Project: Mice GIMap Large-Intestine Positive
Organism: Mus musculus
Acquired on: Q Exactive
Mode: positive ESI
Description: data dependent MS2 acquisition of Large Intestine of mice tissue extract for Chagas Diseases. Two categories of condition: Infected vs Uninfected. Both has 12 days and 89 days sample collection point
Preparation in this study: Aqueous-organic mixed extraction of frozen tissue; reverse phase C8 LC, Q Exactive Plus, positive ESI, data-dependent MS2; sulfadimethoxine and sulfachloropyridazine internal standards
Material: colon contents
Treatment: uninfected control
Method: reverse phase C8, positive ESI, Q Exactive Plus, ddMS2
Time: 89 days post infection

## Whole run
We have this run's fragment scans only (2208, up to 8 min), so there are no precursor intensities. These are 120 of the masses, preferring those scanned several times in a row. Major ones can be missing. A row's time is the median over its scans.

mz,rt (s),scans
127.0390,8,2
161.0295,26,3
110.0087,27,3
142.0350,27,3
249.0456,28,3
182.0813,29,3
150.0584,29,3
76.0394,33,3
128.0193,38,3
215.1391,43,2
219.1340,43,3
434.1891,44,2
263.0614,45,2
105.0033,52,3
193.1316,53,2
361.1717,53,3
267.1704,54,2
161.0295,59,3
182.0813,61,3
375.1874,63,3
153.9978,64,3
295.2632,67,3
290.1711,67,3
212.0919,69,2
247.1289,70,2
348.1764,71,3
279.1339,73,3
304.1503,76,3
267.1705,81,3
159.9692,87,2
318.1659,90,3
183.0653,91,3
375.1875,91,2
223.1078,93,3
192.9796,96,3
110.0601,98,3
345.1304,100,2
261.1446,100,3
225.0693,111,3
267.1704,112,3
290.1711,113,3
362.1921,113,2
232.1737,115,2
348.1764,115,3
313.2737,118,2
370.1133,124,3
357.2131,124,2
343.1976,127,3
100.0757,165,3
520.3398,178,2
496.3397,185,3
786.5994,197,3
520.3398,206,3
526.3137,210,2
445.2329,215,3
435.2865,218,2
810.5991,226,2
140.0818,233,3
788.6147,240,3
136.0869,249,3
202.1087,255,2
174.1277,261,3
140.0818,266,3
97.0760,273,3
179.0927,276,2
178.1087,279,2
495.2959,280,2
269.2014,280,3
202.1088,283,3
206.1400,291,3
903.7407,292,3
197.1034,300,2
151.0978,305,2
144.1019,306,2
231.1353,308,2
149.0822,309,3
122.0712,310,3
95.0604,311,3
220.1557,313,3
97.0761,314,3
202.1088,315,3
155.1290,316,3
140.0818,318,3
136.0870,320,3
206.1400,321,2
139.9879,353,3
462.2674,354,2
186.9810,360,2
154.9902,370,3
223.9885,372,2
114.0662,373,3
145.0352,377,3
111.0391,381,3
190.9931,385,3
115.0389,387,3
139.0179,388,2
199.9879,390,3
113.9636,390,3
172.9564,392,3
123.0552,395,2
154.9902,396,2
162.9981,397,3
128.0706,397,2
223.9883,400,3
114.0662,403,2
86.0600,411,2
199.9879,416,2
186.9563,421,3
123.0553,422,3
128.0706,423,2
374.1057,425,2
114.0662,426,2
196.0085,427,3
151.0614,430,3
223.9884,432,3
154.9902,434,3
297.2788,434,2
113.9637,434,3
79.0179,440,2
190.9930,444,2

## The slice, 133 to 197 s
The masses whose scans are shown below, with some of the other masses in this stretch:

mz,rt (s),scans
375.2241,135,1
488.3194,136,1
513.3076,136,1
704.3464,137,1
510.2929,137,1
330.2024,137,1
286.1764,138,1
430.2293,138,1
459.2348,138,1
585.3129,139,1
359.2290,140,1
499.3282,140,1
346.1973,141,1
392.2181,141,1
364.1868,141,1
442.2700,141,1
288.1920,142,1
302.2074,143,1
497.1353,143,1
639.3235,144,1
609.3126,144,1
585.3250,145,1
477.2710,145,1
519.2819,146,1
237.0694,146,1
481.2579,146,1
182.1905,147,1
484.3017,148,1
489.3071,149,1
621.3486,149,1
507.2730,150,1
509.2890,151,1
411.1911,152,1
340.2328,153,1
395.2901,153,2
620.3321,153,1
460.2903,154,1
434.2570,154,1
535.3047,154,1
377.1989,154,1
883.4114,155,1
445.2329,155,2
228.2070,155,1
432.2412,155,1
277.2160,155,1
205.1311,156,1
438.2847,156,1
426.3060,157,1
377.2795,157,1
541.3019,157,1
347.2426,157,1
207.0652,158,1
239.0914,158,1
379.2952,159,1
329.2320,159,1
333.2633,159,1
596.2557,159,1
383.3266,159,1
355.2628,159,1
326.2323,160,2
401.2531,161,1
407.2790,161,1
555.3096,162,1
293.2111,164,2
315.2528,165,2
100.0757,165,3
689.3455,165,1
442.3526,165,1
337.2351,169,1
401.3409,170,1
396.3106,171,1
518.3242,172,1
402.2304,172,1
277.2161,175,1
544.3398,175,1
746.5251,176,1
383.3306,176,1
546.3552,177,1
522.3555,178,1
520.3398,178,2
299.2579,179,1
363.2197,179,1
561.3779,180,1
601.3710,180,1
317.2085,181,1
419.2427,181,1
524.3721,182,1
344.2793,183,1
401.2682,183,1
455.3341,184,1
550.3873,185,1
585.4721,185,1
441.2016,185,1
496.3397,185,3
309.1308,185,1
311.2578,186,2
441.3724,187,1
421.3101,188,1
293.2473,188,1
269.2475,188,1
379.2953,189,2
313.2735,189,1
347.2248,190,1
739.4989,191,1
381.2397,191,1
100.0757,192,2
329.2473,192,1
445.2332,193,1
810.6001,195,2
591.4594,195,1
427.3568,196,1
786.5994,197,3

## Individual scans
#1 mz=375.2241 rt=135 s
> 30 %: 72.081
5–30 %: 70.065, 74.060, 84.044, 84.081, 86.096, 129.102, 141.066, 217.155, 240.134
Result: Likely formula C16H30N4O6 ([M+H]+, ion C16H31N4O6+). Confidence 0.97.
Peaks: 70.065 C4H8N+; 72.081 C4H10N+; 74.060 C3H8NO+; 84.044 C4H6NO+; 84.081 C5H10N+; 86.096 C5H12N+; 129.102 C6H13N2O+; 141.066 C6H9N2O2+; 217.155 C10H21N2O3+ loss of C6H10N2O3; 240.134 C11H18N3O3+ loss of C5H13NO3

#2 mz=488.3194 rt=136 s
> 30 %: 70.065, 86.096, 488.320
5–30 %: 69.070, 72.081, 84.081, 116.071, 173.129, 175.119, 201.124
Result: Best ion formula, uncertain: C25H46NO8+. This spectrum alone may not be enough to confirm it. Confidence 0.52.
Peaks: 69.070 C5H9+; 70.065 C4H8N+; 72.081 C4H10N+; 84.081 C5H10N+; 86.096 C5H12N+; 116.071 C5H10NO2+; 488.320 C25H46NO8+ (precursor)

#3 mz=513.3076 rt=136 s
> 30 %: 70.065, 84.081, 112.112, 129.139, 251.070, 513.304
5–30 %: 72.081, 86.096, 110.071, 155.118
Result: Best ion formula, uncertain: C28H41N4O5+. Another ion of the same compound would help confirm this. Confidence 0.63.
Peaks: 70.065 C4H8N+; 72.081 C4H10N+; 84.081 C5H10N+; 86.096 C5H12N+; 110.071 C5H8N3+; 112.112 C7H14N+; 129.139 C7H17N2+; 155.118 C8H15N2O+; 251.070 C16H11O3+; 513.304 C28H41N4O5+ (precursor)

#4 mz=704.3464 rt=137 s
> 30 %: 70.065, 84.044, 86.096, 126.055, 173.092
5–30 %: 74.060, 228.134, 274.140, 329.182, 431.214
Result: Likely formula C29H49N7O13 ([M+H]+, ion C29H50N7O13+). Confidence 0.89. Likely class: Carboxylic acids and derivatives.
Peaks: 70.065 C4H8N+; 74.060 C3H8NO+; 84.044 C4H6NO+; 86.096 C5H12N+; 126.055 C6H8NO2+; 173.092 C7H13N2O3+; 228.134 C10H18N3O3+; 274.140 C11H20N3O5+; 329.182 C14H25N4O5+

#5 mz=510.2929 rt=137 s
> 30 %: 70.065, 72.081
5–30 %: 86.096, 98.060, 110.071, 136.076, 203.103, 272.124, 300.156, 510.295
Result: Likely formula C24H39N5O7 ([M+H]+, ion C24H40N5O7+). Confidence 0.88. Likely class: Polypeptides.
Peaks: 70.065 C4H8N+; 72.081 C4H10N+; 86.096 C5H12N+; 98.060 C5H8NO+; 110.071 C5H8N3+; 136.076 C8H10NO+; 203.103 C8H15N2O4+; 272.124 C11H18N3O5+; 300.156 C13H22N3O5+; 510.295 C24H40N5O7+ (precursor)

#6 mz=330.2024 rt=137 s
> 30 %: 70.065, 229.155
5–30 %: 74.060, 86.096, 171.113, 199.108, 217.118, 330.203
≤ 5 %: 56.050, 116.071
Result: Likely formula C15H27N3O5 ([M+H]+, ion C15H28N3O5+). Confidence 0.99.
Structure candidates for C15H27N3O5 [M+H]+, most likely first: Thr-Pro-Ile, CCC(C)C(NC(=O)C1CCCN1C(=O)C(N)C(C)O)C(=O)O, p=0.50; Thr-Pro-Leu, CC(C)CC(NC(=O)C1CCCN1C(=O)C(N)C(C)O)C(=O)O, p=0.09; none of these, p=0.41
Peaks: 70.065 C4H8N+; 74.060 C3H8NO+; 86.096 C5H12N+; 171.113 C8H15N2O2+ loss of C7H13NO3; 199.108 C9H15N2O3+ loss of C6H13NO2; 217.118 C9H17N2O4+ loss of C6H11NO; 229.155 C11H21N2O3+ loss of C4H7NO2; 330.203 C15H28N3O5+ (precursor)

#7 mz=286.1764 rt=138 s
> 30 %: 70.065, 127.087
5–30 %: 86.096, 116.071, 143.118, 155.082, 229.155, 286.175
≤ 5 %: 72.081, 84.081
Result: Likely formula C13H23N3O4 ([M+H]+, ion C13H24N3O4+). Confidence 1.00.
Structure candidates for C13H23N3O4 [M+H]+, most likely first: Gly-Pro-Ile, CCC(C)C(NC(=O)C1CCCN1C(=O)CN)C(=O)O, p=0.16; Gly-Pro-Leu, CC(C)CC(NC(=O)C1CCCN1C(=O)CN)C(=O)O, p=0.10; none of these, p=0.74
Peaks: 70.065 C4H8N+; 72.081 C4H10N+; 86.096 C5H12N+; 116.071 C5H10NO2+ loss of C8H14N2O2; 127.087 C6H11N2O+ loss of C7H13NO3; 143.118 C7H15N2O+ loss of C6H9NO3; 155.082 C7H11N2O2+ loss of C6H13NO2; 229.155 C11H21N2O3+ loss of C2H3NO; 286.175 C13H24N3O4+ (precursor)

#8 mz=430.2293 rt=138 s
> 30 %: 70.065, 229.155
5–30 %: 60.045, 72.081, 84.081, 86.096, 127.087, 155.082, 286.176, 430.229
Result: Likely formula C18H31N5O7 ([M+H]+, ion C18H32N5O7+). Confidence 0.79.
Peaks: 60.045 C2H6NO+; 70.065 C4H8N+; 72.081 C4H10N+; 84.081 C5H10N+; 86.096 C5H12N+; 127.087 C6H11N2O+; 155.082 C7H11N2O2+; 229.155 C11H21N2O3+; 286.176 C13H24N3O4+ loss of C5H8N2O3; 430.229 C18H32N5O7+ (precursor)

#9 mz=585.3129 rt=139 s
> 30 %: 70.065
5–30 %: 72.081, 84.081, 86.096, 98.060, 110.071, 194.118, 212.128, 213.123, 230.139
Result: Likely formula C27H44N4O10 ([M+H]+, ion C27H45N4O10+). A better scan would help confirm this. Confidence 0.82.
Structure candidates for C27H44N4O10 [M+H]+, most likely first: CC(C)CC(NCC(=O)C(O)C(O)C(O)CO)C(=O)N1CCCC1C(=O)N1CCCC1C(=O)N1CCCC1C(=O)O (in silico), p=0.09; CCC(C)C(NCC(=O)C(O)C(O)C(O)CO)C(=O)N1CCCC1C(=O)N1CCCC1C(=O)N1CCCC1C(=O)O (in silico), p=0.03; none of these, p=0.88
Peaks: 70.065 C4H8N+; 72.081 C4H10N+; 84.081 C5H10N+; 86.096 C5H12N+; 98.060 C5H8NO+; 110.071 C5H8N3+; 194.118 C11H16NO2+; 212.128 C11H18NO3+; 213.123 C10H17N2O3+; 230.139 C11H20NO4+

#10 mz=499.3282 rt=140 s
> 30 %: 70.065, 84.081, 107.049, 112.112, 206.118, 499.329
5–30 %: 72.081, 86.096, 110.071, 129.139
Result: Tentatively O=C(CCc1ccccc1O)NCCCNCCCCNCCCNC(=O)CCc1ccccc1O or a related isomer (C28H42N4O4, [M+H]+). Confidence 0.50. Likely class: Phenols.
Structure candidates for C28H42N4O4 [M+H]+, most likely first: O=C(CCc1ccccc1O)NCCCNCCCCNCCCNC(=O)CCc1ccccc1O, p=0.17; NCCCNCCCCN(CCCNC(=O)CCc1ccc(O)cc1)C(=O)CCc1ccc(O)cc1 (in silico), p=0.07; O=C(CCc1ccc(O)cc1)NCCCNCCCCNCCCNC(=O)CCc1ccc(O)cc1, p=0.04; none of these, p=0.72
Peaks: 70.065 C4H8N+; 72.081 C4H10N+; 84.081 C5H10N+; 86.096 C5H12N+; 107.049 C7H7O+; 110.071 C5H8N3+; 112.112 C7H14N+; 129.139 C7H17N2+; 206.118 C12H16NO2+; 499.329 C28H43N4O4+ (precursor)

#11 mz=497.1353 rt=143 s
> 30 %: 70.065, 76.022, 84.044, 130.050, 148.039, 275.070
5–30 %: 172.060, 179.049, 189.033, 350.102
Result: Likely formula C20H24N4O9S ([M+H]+, ion C20H25N4O9S+). Confidence 0.81.
Structure candidates for C20H24N4O9S [M+H]+, most likely first: CC(=O)NC(CCC(=O)NC(CSC(=O)c1ccccc1NC=O)C(=O)NCC(=O)O)C(=O)O (in silico), p=0.17; none of these, p=0.83
Peaks: 70.065 C4H8N+; 76.022 C2H6NS+; 84.044 C4H6NO+; 130.050 C5H8NO3+; 148.039 C8H6NO2+; 172.060 C7H10NO4+; 350.102 C12H20N3O7S+ loss of C8H5NO2

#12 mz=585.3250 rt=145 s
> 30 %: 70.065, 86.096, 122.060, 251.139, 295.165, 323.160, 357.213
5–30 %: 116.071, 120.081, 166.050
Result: Likely formula C26H44N6O9 ([M+H]+, ion C26H45N6O9+). Confidence 0.84. Likely class: Polypeptides. A better scan would help confirm this.
Peaks: 70.065 C4H8N+; 86.096 C5H12N+; 116.071 C5H10NO2+; 120.081 C8H10N+; 122.060 C7H8NO+; 166.050 C8H8NO3+; 251.139 C13H19N2O3+; 295.165 C15H23N2O4+; 323.160 C16H23N2O5+

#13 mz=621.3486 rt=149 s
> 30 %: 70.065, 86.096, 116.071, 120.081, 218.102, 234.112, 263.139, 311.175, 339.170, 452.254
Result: Possibly a dimer of the ion at 311.175. Ranked ion formulas (unconfirmed): C31H49N4O9+, score 0.11. Fragments with one fitting formula: 120.081 C8H10N+, 116.071 C5H10NO2+, 86.096 C5H12N+, 70.065 C4H8N+.

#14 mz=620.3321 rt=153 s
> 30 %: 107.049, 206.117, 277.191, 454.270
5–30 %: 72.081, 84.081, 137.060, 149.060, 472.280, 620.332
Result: Likely formula C35H45N3O7 ([M+H]+, ion C35H46N3O7+). Confidence 0.72.
Structure candidates for C35H45N3O7 [M+H]+, most likely first: COc1cc(CCC(=O)NCCCCN(CCCNC(=O)CCc2ccc(O)cc2)C(=O)CCc2ccc(O)cc2)ccc1O (in silico), p=0.11; COc1cc(CCC(=O)N(CCCCNC(=O)CCc2ccc(O)cc2)CCCNC(=O)CCc2ccc(O)cc2)ccc1O (in silico), p=0.03; none of these, p=0.86
Peaks: 72.081 C4H10N+; 84.081 C5H10N+; 107.049 C7H7O+; 137.060 C8H9O2+; 149.060 C9H9O2+; 206.117 C12H16NO2+; 277.191 C16H25N2O2+; 454.270 C26H36N3O4+ loss of C9H10O3; 472.280 C26H38N3O5+ loss of C9H8O2; 620.332 C35H46N3O7+ (precursor)

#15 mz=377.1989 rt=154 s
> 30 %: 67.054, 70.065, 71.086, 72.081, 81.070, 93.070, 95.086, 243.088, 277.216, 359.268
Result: Ranked ion formulas (unconfirmed): C20H30N2O3P+, score 0.42; C21H30ClN2O2+, score 0.14. Fragments with one fitting formula: 95.086 C7H11+, 93.070 C7H9+, 81.070 C6H9+, 72.081 C4H10N+, 71.086 C5H11+, 70.065 C4H8N+, 67.054 C5H7+.

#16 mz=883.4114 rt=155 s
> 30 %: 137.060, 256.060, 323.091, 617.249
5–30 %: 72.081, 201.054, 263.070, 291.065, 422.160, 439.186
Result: Best ion formula, uncertain: C46H60N4NaO12+. Another ion of the same compound would help confirm this. Confidence 0.62.
Peaks: 72.081 C4H10N+; 137.060 C8H9O2+; 201.054 C12H9O3+; 256.060 C14H10NO4+; 263.070 C17H11O3+; 422.160 C24H24NO6+; 439.186 C24H27N2O6+

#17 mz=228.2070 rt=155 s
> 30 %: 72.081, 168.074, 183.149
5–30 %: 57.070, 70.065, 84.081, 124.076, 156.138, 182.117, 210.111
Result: Ion formula C12H26N3O+; adduct and structure open. A better scan would help confirm this. Confidence 0.94.
Peaks: 57.070 C4H9+ loss of C8H17N3O; 70.065 C4H8N+ loss of C8H18N2O; 72.081 C4H10N+ loss of C8H16N2O; 84.081 C5H10N+ loss of C7H16N2O; 124.076 C7H10NO+; 156.138 C9H18NO+ loss of C3H8N2; 183.149 C10H19N2O+ loss of C2H7N

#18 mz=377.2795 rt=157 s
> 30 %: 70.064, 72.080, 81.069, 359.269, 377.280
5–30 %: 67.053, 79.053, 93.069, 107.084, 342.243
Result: Ion formula C22H37N2O3+; adduct and structure open. A better scan would help confirm this.

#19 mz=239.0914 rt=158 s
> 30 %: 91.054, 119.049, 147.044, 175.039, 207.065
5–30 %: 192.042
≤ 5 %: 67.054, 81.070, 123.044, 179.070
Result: [M+H]+ of C12H14O5; best candidate, uncertain: Methyl sinapate, COC(=O)C=Cc1cc(OC)c(O)c(OC)c1. Confidence 0.68. Likely class: Cinnamic acids and derivatives.
Structure candidates for C12H14O5 [M+H]+, most likely first: Methyl sinapate, COC(=O)C=Cc1cc(OC)c(O)c(OC)c1, p=0.68; methyl 5-hydroxy-4-methoxy-2-(1-methoxyethenyl)benzoate, C=C(OC)c1cc(OC)c(O)cc1C(=O)OC, p=0.09; none of these, p=0.23
Peaks: 91.054 C7H7+ loss of C5H8O5; 119.049 C8H7O+ loss of C4H8O4; 147.044 C9H7O2+ loss of C3H8O3; 175.039 C10H7O3+; 207.065 C11H11O4+ loss of CH4O

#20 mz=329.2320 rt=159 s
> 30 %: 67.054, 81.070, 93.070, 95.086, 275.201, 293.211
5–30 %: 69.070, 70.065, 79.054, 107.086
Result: Neutral losses: 2 H2O to 293.211, 3 H2O to 275.201. Fragments with one fitting formula: 107.086 C8H11+, 95.086 C7H11+, 93.070 C7H9+, 81.070 C6H9+, 79.054 C6H7+, 70.065 C4H8N+, 69.070 C5H9+, 67.054 C5H7+.

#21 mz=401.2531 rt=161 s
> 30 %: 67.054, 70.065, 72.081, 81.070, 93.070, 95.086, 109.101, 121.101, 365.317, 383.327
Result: Fragments with one fitting formula: 121.101 C9H13+, 109.101 C8H13+, 95.086 C7H11+, 93.070 C7H9+, 81.070 C6H9+, 72.081 C4H10N+, 70.065 C4H8N+, 67.054 C5H7+.

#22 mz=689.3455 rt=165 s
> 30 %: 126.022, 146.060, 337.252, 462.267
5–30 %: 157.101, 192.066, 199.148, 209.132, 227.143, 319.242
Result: Fragments with one fitting formula: 157.101 C12H13+.

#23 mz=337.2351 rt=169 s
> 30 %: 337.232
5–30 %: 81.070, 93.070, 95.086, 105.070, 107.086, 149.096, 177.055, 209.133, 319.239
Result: Fragments with one fitting formula: 107.086 C8H11+, 105.070 C8H9+, 95.086 C7H11+, 93.070 C7H9+, 81.070 C6H9+.

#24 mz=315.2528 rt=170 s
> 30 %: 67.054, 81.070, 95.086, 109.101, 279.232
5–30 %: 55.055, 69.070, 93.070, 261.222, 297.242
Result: Tentatively the lipid FA 18:1;O2 (C18H34O4, [M+H]+). Confidence 0.55.
Peaks: 55.055 C4H7+; 67.054 C5H7+; 69.070 C5H9+; 81.070 C6H9+; 93.070 C7H9+; 95.086 C7H11+; 109.101 C8H13+; 261.222 C18H29O+ loss of 3 H2O; 279.232 C18H31O2+ loss of 2 H2O; 297.242 C18H33O3+ loss of H2O

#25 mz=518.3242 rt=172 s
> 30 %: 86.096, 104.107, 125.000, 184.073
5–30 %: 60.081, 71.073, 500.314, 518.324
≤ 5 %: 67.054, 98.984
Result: Best ion formula, uncertain: C24H50NNaO7P+. Another ion of the same compound would help confirm this. Confidence 0.84.
Peaks: 60.081 C3H10N+; 86.096 C5H12N+; 104.107 C5H14NO+; 518.324 C24H50NNaO7P+ (precursor)

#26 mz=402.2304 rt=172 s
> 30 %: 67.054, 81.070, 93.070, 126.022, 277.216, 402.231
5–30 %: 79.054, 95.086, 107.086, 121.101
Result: Tentatively the lipid FA 18:3;O amide of taurine (C20H35NO5S, [M+H]+). Confidence 0.61.
Peaks: 67.054 C5H7+; 79.054 C6H7+; 81.070 C6H9+; 93.070 C7H9+; 95.086 C7H11+; 107.086 C8H11+; 121.101 C9H13+; 126.022 C2H8NO3S+; 277.216 C18H29O2+ loss of C2H7NO3S; 402.231 C20H36NO5S+ (precursor)

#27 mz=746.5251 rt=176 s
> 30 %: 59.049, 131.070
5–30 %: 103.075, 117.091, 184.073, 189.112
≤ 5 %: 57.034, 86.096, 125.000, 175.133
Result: Likely formula C36H72O14 ([M+NH4]+, ion C36H76NO14+). Confidence 0.81. Likely class: Organooxygen compounds.
Structure candidates for C36H72O14 [M+NH4]+, most likely first: CC(O)COC(C)COC(C)COC(C)COC(C)COC(C)COC(C)COC(C)COC(C)COC(C)COC(C)COCCC(=O)O, p=0.07; CC(O)COC(C)COC(C)COC(C)COC(C)COC(C)COC(C)COC(C)COC(C)COC(C)COC(C)COC(C)C(=O)O (in silico), p=0.05; none of these, p=0.88
Peaks: 59.049 C3H7O+; 103.075 C5H11O2+; 117.091 C6H13O2+; 131.070 C6H11O3+; 175.133 C9H19O3+; 189.112 C9H17O4+

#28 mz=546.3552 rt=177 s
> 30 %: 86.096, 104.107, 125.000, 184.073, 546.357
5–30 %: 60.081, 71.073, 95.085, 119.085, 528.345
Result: [M+H]+ of LPC 20:3, C28H52NO7P (rule-based lipid annotation).
Peaks: 60.081 C3H10N+; 86.096 C5H12N+; 95.085 C7H11+; 104.107 C5H14NO+; 119.085 C9H11+; 125.000 C2H6O4P+; 184.073 C5H15NO4P+; 528.345 C28H51NO6P+ loss of H2O; 546.357 C28H53NO7P+ (precursor)

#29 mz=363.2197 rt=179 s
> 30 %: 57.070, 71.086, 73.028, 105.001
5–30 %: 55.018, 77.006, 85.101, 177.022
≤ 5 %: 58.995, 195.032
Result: Best ion formula, uncertain: C18H35O5S+. Confidence 0.80.
Structure candidates for C18H34O5S [M+H]+, most likely first: CCCCCCCCCCCCOC(=O)CCS(=O)CCC(=O)O (in silico), p=0.17; none of these, p=0.83
Peaks: 55.018 C3H3O+; 57.070 C4H9+; 71.086 C5H11+; 73.028 C3H5O2+; 77.006 C2H5OS+; 85.101 C6H13+; 105.001 C3H5O2S+; 177.022 C6H9O4S+ loss of C12H26O

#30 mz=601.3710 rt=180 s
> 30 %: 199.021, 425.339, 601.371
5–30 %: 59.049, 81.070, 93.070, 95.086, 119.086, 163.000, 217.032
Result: Likely formula C33H54O8 ([M+Na]+, ion C33H54NaO8+). Confidence 0.87.
Structure candidates for C33H54O8 [M+Na]+, most likely first: CC(C)CC(=O)CC(C)C1CCC2C3CCC4CC(OC5OC(C(=O)O)C(O)C(O)C5O)CCC4(C)C3CCC12C, p=0.15; none of these, p=0.85
Peaks: 59.049 C3H7O+; 81.070 C6H9+; 93.070 C7H9+; 95.086 C7H11+; 119.086 C9H11+; 163.000 C6H4NaO4+; 199.021 C6H8NaO6+; 217.032 C6H10NaO7+; 425.339 C27H46NaO2+ loss of C6H8O6; 601.371 C33H54NaO8+ (precursor)

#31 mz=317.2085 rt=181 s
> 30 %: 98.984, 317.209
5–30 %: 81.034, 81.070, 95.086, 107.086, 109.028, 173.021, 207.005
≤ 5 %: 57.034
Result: Likely formula C18H30O3 ([M+Na]+, ion C18H30NaO3+). A better scan would help confirm this. Confidence 0.70.
Peaks: 57.034 C3H5O+; 81.034 C5H5O+; 81.070 C6H9+; 95.086 C7H11+; 107.086 C8H11+; 109.028 C6H5O2+; 317.209 C18H30NaO3+ (precursor)

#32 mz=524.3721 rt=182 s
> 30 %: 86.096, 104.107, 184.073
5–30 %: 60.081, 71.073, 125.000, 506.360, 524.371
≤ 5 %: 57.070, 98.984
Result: [M+H]+ of LPC 18:0, C26H54NO7P (rule-based lipid annotation).
Peaks: 60.081 C3H10N+; 86.096 C5H12N+; 104.107 C5H14NO+; 125.000 C2H6O4P+; 184.073 C5H15NO4P+; 506.360 C26H53NO6P+ loss of H2O; 524.371 C26H55NO7P+ (precursor)

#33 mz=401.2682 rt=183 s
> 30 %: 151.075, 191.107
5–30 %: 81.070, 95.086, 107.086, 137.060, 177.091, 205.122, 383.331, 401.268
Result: [M+H]+ of C25H36O4; best candidate, uncertain: 11'-carboxy-gamma-tocotrienol, CC(=CCCC1(C)CCc2cc(O)c(C)c(C)c2O1)CCC=C(C)CCC(=O)O. Confidence 0.54. Likely class: Prenol lipids.
Structure candidates for C25H36O4 [M+H]+, most likely first: 11'-carboxy-gamma-tocotrienol, CC(=CCCC1(C)CCc2cc(O)c(C)c(C)c2O1)CCC=C(C)CCC(=O)O, p=0.54; none of these, p=0.46
Peaks: 81.070 C6H9+; 95.086 C7H11+; 107.086 C8H11+; 137.060 C8H9O2+; 151.075 C9H11O2+; 177.091 C11H13O2+; 191.107 C12H15O2+; 205.122 C13H17O2+ loss of C12H20O2; 401.268 C25H37O4+ (precursor)

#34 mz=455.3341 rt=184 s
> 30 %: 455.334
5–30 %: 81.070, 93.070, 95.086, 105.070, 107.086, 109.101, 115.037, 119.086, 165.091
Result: Fragments with one fitting formula: 119.086 C9H11+, 109.101 C8H13+, 107.086 C8H11+, 105.070 C8H9+, 95.086 C7H11+, 93.070 C7H9+, 81.070 C6H9+.

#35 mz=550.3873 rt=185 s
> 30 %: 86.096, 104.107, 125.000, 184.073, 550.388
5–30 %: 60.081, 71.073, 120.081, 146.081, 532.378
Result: [M+H]+ of LPC 20:1, C28H56NO7P (rule-based lipid annotation).
Peaks: 60.081 C3H10N+; 86.096 C5H12N+; 104.107 C5H14NO+; 120.081 C8H10N+; 125.000 C2H6O4P+; 146.081 C6H12NO3+; 184.073 C5H15NO4P+; 532.378 C28H55NO6P+ loss of H2O; 550.388 C28H57NO7P+ (precursor)

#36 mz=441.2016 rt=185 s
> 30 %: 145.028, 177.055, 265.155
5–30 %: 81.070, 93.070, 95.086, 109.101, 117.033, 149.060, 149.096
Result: Likely Diferuloyl putrescine, COc1cc(C=CC(=O)NCCCCNC(=O)C=Cc2ccc(O)c(OC)c2)ccc1O (C24H28N2O6, [M+H]+). Confidence 0.82. Likely class: Cinnamic acids and derivatives.
Structure candidates for C24H28N2O6 [M+H]+, most likely first: Diferuloyl putrescine, COc1cc(C=CC(=O)NCCCCNC(=O)C=Cc2ccc(O)c(OC)c2)ccc1O, p=0.82; none of these, p=0.18
Peaks: 81.070 C6H9+; 93.070 C7H9+; 95.086 C7H11+; 109.101 C8H13+; 117.033 C8H5O+; 145.028 C9H5O2+; 149.060 C9H9O2+ (*C=Cc1ccc(O)c(OC)c1); 149.096 C10H13O+; 177.055 C10H9O3+ feruloyl acylium; 265.155 C14H21N2O3+ (*NCCCCNC(=O)C=Cc1ccc(O)c(OC)c1)

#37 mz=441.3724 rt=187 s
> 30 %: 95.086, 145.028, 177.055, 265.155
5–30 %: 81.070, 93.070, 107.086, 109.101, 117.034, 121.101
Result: Ion formula C30H49O2+; adduct and structure open. Confidence 1.00. Likely class: Prenol lipids.
Peaks: 81.070 C6H9+; 93.070 C7H9+; 95.086 C7H11+; 107.086 C8H11+; 109.101 C8H13+; 117.034 C8H5O+; 121.101 C9H13+; 145.028 C9H5O2+

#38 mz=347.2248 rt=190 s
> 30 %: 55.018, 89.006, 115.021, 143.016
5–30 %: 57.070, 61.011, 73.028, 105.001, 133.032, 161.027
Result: Tentatively 3-(3-dodecoxy-3-oxopropyl)sulfanylpropanoic acid, CCCCCCCCCCCCOC(=O)CCSCCC(=O)O or a related isomer (C18H34O4S, [M+H]+). Confidence 0.66. Likely class: Carboxylic acids and derivatives.
Peaks: 55.018 C3H3O+; 57.070 C4H9+; 61.011 C2H5S+; 73.028 C3H5O2+; 89.006 C3H5OS+; 105.001 C3H5O2S+; 115.021 C5H7OS+; 133.032 C5H9O2S+; 143.016 C6H7O2S+; 161.027 C6H9O3S+ loss of C12H26O

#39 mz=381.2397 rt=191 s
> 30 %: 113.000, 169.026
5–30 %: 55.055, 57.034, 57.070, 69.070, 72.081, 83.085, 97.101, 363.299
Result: Best ion formula, uncertain: C18H38O6P+. Another ion of the same compound would help confirm this. Confidence 0.62.
Peaks: 55.055 C4H7+; 57.034 C3H5O+; 57.070 C4H9+; 69.070 C5H9+; 83.085 C6H11+; 97.101 C7H13+; 113.000 CH6O4P+; 169.026 C4H10O5P+

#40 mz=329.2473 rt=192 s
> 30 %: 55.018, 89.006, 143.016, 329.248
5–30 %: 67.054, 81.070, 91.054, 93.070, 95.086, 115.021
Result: Fragments with one fitting formula: 95.086 C7H11+, 93.070 C7H9+, 91.054 C7H7+, 81.070 C6H9+, 67.054 C5H7+, 55.018 C3H3O+.

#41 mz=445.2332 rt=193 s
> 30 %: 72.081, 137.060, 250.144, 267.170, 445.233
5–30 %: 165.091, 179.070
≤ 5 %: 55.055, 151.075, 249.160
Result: [M+H]+ of C24H32N2O6; best candidate, uncertain: JBIR-94, COc1cc(CCC(=O)NCCCCNC(=O)CCc2ccc(O)c(OC)c2)ccc1O. Confidence 0.69. Likely class: Phenols.
Structure candidates for C24H32N2O6 [M+H]+, most likely first: JBIR-94, COc1cc(CCC(=O)NCCCCNC(=O)CCc2ccc(O)c(OC)c2)ccc1O, p=0.69; none of these, p=0.31
Peaks: 72.081 C4H10N+; 137.060 C8H9O2+; 165.091 C10H13O2+; 179.070 C10H11O3+; 250.144 C14H20NO3+ loss of C10H13NO3; 267.170 C14H23N2O3+ loss of C10H10O3; 445.233 C24H33N2O6+ (precursor)

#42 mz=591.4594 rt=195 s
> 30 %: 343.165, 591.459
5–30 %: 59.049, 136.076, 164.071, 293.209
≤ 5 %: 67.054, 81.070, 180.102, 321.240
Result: Best ion formula, uncertain: C34H64NaO6+. Another ion of the same compound would help confirm this.

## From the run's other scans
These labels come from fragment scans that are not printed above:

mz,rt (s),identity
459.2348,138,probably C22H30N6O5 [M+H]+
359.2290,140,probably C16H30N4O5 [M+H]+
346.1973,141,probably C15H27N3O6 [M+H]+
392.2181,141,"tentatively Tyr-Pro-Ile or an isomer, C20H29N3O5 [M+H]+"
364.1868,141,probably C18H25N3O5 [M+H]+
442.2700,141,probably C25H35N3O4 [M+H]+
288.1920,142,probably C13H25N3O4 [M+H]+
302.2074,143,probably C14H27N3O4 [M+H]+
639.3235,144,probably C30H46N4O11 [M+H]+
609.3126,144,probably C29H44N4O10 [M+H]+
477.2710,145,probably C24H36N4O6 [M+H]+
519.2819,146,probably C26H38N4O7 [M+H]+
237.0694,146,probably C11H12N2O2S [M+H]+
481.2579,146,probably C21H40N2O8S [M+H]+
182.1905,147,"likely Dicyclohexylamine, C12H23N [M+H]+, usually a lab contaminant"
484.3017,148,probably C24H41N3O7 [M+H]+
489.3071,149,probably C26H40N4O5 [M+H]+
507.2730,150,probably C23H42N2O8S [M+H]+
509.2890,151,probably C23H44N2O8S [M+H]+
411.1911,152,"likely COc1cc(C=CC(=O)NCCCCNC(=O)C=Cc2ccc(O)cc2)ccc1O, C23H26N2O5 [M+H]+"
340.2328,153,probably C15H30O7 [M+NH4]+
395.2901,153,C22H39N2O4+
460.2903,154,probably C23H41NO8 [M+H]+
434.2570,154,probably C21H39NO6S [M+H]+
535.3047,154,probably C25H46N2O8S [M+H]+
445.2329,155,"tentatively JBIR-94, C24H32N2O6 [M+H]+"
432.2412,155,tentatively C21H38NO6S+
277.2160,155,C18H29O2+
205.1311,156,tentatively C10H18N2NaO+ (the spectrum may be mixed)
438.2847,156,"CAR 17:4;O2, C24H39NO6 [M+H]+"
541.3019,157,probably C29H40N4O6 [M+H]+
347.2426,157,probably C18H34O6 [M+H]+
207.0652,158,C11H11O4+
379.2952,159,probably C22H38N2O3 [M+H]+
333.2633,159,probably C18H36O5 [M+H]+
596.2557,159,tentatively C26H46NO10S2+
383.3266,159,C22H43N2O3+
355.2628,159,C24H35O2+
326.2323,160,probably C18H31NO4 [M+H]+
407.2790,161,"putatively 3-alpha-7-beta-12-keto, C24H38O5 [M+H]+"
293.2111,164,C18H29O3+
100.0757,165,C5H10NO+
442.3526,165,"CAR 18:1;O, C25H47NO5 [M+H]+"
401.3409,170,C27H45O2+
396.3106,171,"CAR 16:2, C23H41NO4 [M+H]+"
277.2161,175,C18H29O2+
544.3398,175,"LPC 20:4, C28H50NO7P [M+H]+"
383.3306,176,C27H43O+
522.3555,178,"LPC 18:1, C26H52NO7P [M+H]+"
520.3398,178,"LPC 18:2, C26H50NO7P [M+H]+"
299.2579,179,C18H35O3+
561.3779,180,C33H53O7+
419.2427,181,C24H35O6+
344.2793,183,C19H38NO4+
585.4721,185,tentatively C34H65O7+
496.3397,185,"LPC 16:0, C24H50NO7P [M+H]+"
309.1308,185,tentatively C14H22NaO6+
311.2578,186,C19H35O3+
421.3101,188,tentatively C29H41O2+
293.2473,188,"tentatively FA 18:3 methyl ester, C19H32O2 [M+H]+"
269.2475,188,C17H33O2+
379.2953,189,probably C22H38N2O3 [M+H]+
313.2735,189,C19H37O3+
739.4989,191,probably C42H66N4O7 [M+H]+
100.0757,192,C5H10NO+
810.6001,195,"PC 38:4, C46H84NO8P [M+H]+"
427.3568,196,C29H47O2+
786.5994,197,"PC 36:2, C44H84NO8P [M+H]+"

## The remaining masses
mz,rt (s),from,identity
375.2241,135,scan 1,probably C16H30N4O6 [M+H]+
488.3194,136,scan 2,tentatively C25H46NO8+
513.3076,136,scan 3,tentatively C28H41N4O5+
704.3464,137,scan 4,probably C29H49N7O13 [M+H]+
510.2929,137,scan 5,probably C24H39N5O7 [M+H]+
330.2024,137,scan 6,probably C15H27N3O5 [M+H]+
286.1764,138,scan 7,probably C13H23N3O4 [M+H]+
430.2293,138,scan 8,probably C18H31N5O7 [M+H]+
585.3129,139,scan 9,probably C27H44N4O10 [M+H]+
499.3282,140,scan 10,"tentatively O=C(CCc1ccccc1O)NCCCNCCCCNCCCNC(=O)CCc1ccccc1O or an isomer, C28H42N4O4 [M+H]+"
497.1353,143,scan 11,probably C20H24N4O9S [M+H]+
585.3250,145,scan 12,probably C26H44N6O9 [M+H]+
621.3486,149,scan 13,unknown
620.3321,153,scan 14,probably C35H45N3O7 [M+H]+
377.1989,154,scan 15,unknown
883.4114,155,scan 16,tentatively C46H60N4NaO12+
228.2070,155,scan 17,probably C12H26N3O+
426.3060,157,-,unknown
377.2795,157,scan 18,probably C22H37N2O3+
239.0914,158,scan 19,"tentatively Methyl sinapate, C12H14O5 [M+H]+"
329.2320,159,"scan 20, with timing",probably [M+H-H2O]+ of the molecule that gives 347.2426 (C18H34O6)
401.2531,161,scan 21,unknown
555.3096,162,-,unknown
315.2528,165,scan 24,"tentatively FA 18:1;O2, C18H34O4 [M+H]+"
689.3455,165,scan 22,unknown
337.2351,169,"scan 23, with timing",probably [M+Na]+ of the molecule that gives 315.2528 (tentatively FA 18:1;O2)
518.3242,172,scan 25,tentatively C24H50NNaO7P+
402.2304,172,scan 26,"tentatively FA 18:3;O amide of taurine, C20H35NO5S [M+H]+"
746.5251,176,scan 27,probably C36H72O14 [M+NH4]+
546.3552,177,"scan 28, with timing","LPC 20:3, C28H52NO7P [M+H]+, though it may just be [M+Na]+ of the molecule that gives 524.3721 (LPC 18:0)"
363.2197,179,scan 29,tentatively C18H35O5S+
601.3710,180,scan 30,probably C33H54O8 [M+Na]+
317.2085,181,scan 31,probably C18H30O3 [M+Na]+
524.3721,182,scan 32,"LPC 18:0, C26H54NO7P [M+H]+"
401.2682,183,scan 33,"tentatively 11'-carboxy-gamma-tocotrienol, C25H36O4 [M+H]+"
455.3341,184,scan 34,unknown
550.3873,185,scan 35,"LPC 20:1, C28H56NO7P [M+H]+"
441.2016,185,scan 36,"likely Diferuloyl putrescine, C24H28N2O6 [M+H]+"
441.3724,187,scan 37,C30H49O2+
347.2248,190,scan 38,"tentatively 3-(3-dodecoxy-3-oxopropyl)sulfanylpropanoic acid or an isomer, C18H34O4S [M+H]+, usually a lab contaminant"
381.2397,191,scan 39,tentatively C18H38O6P+
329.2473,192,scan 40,unknown
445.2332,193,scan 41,"tentatively JBIR-94, C24H32N2O6 [M+H]+"
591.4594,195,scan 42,tentatively C34H64NaO6+

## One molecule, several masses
- At 157 s, 2 masses probably come from one molecule, C18H34O6: 347.2426 [M+H]+ and 329.2320 [M+H-H2O]+.
- At 165 s, 2 masses probably come from one molecule, tentatively FA 18:1;O2 (C18H34O4): 315.2528 [M+H]+ and 337.2351 [M+Na]+.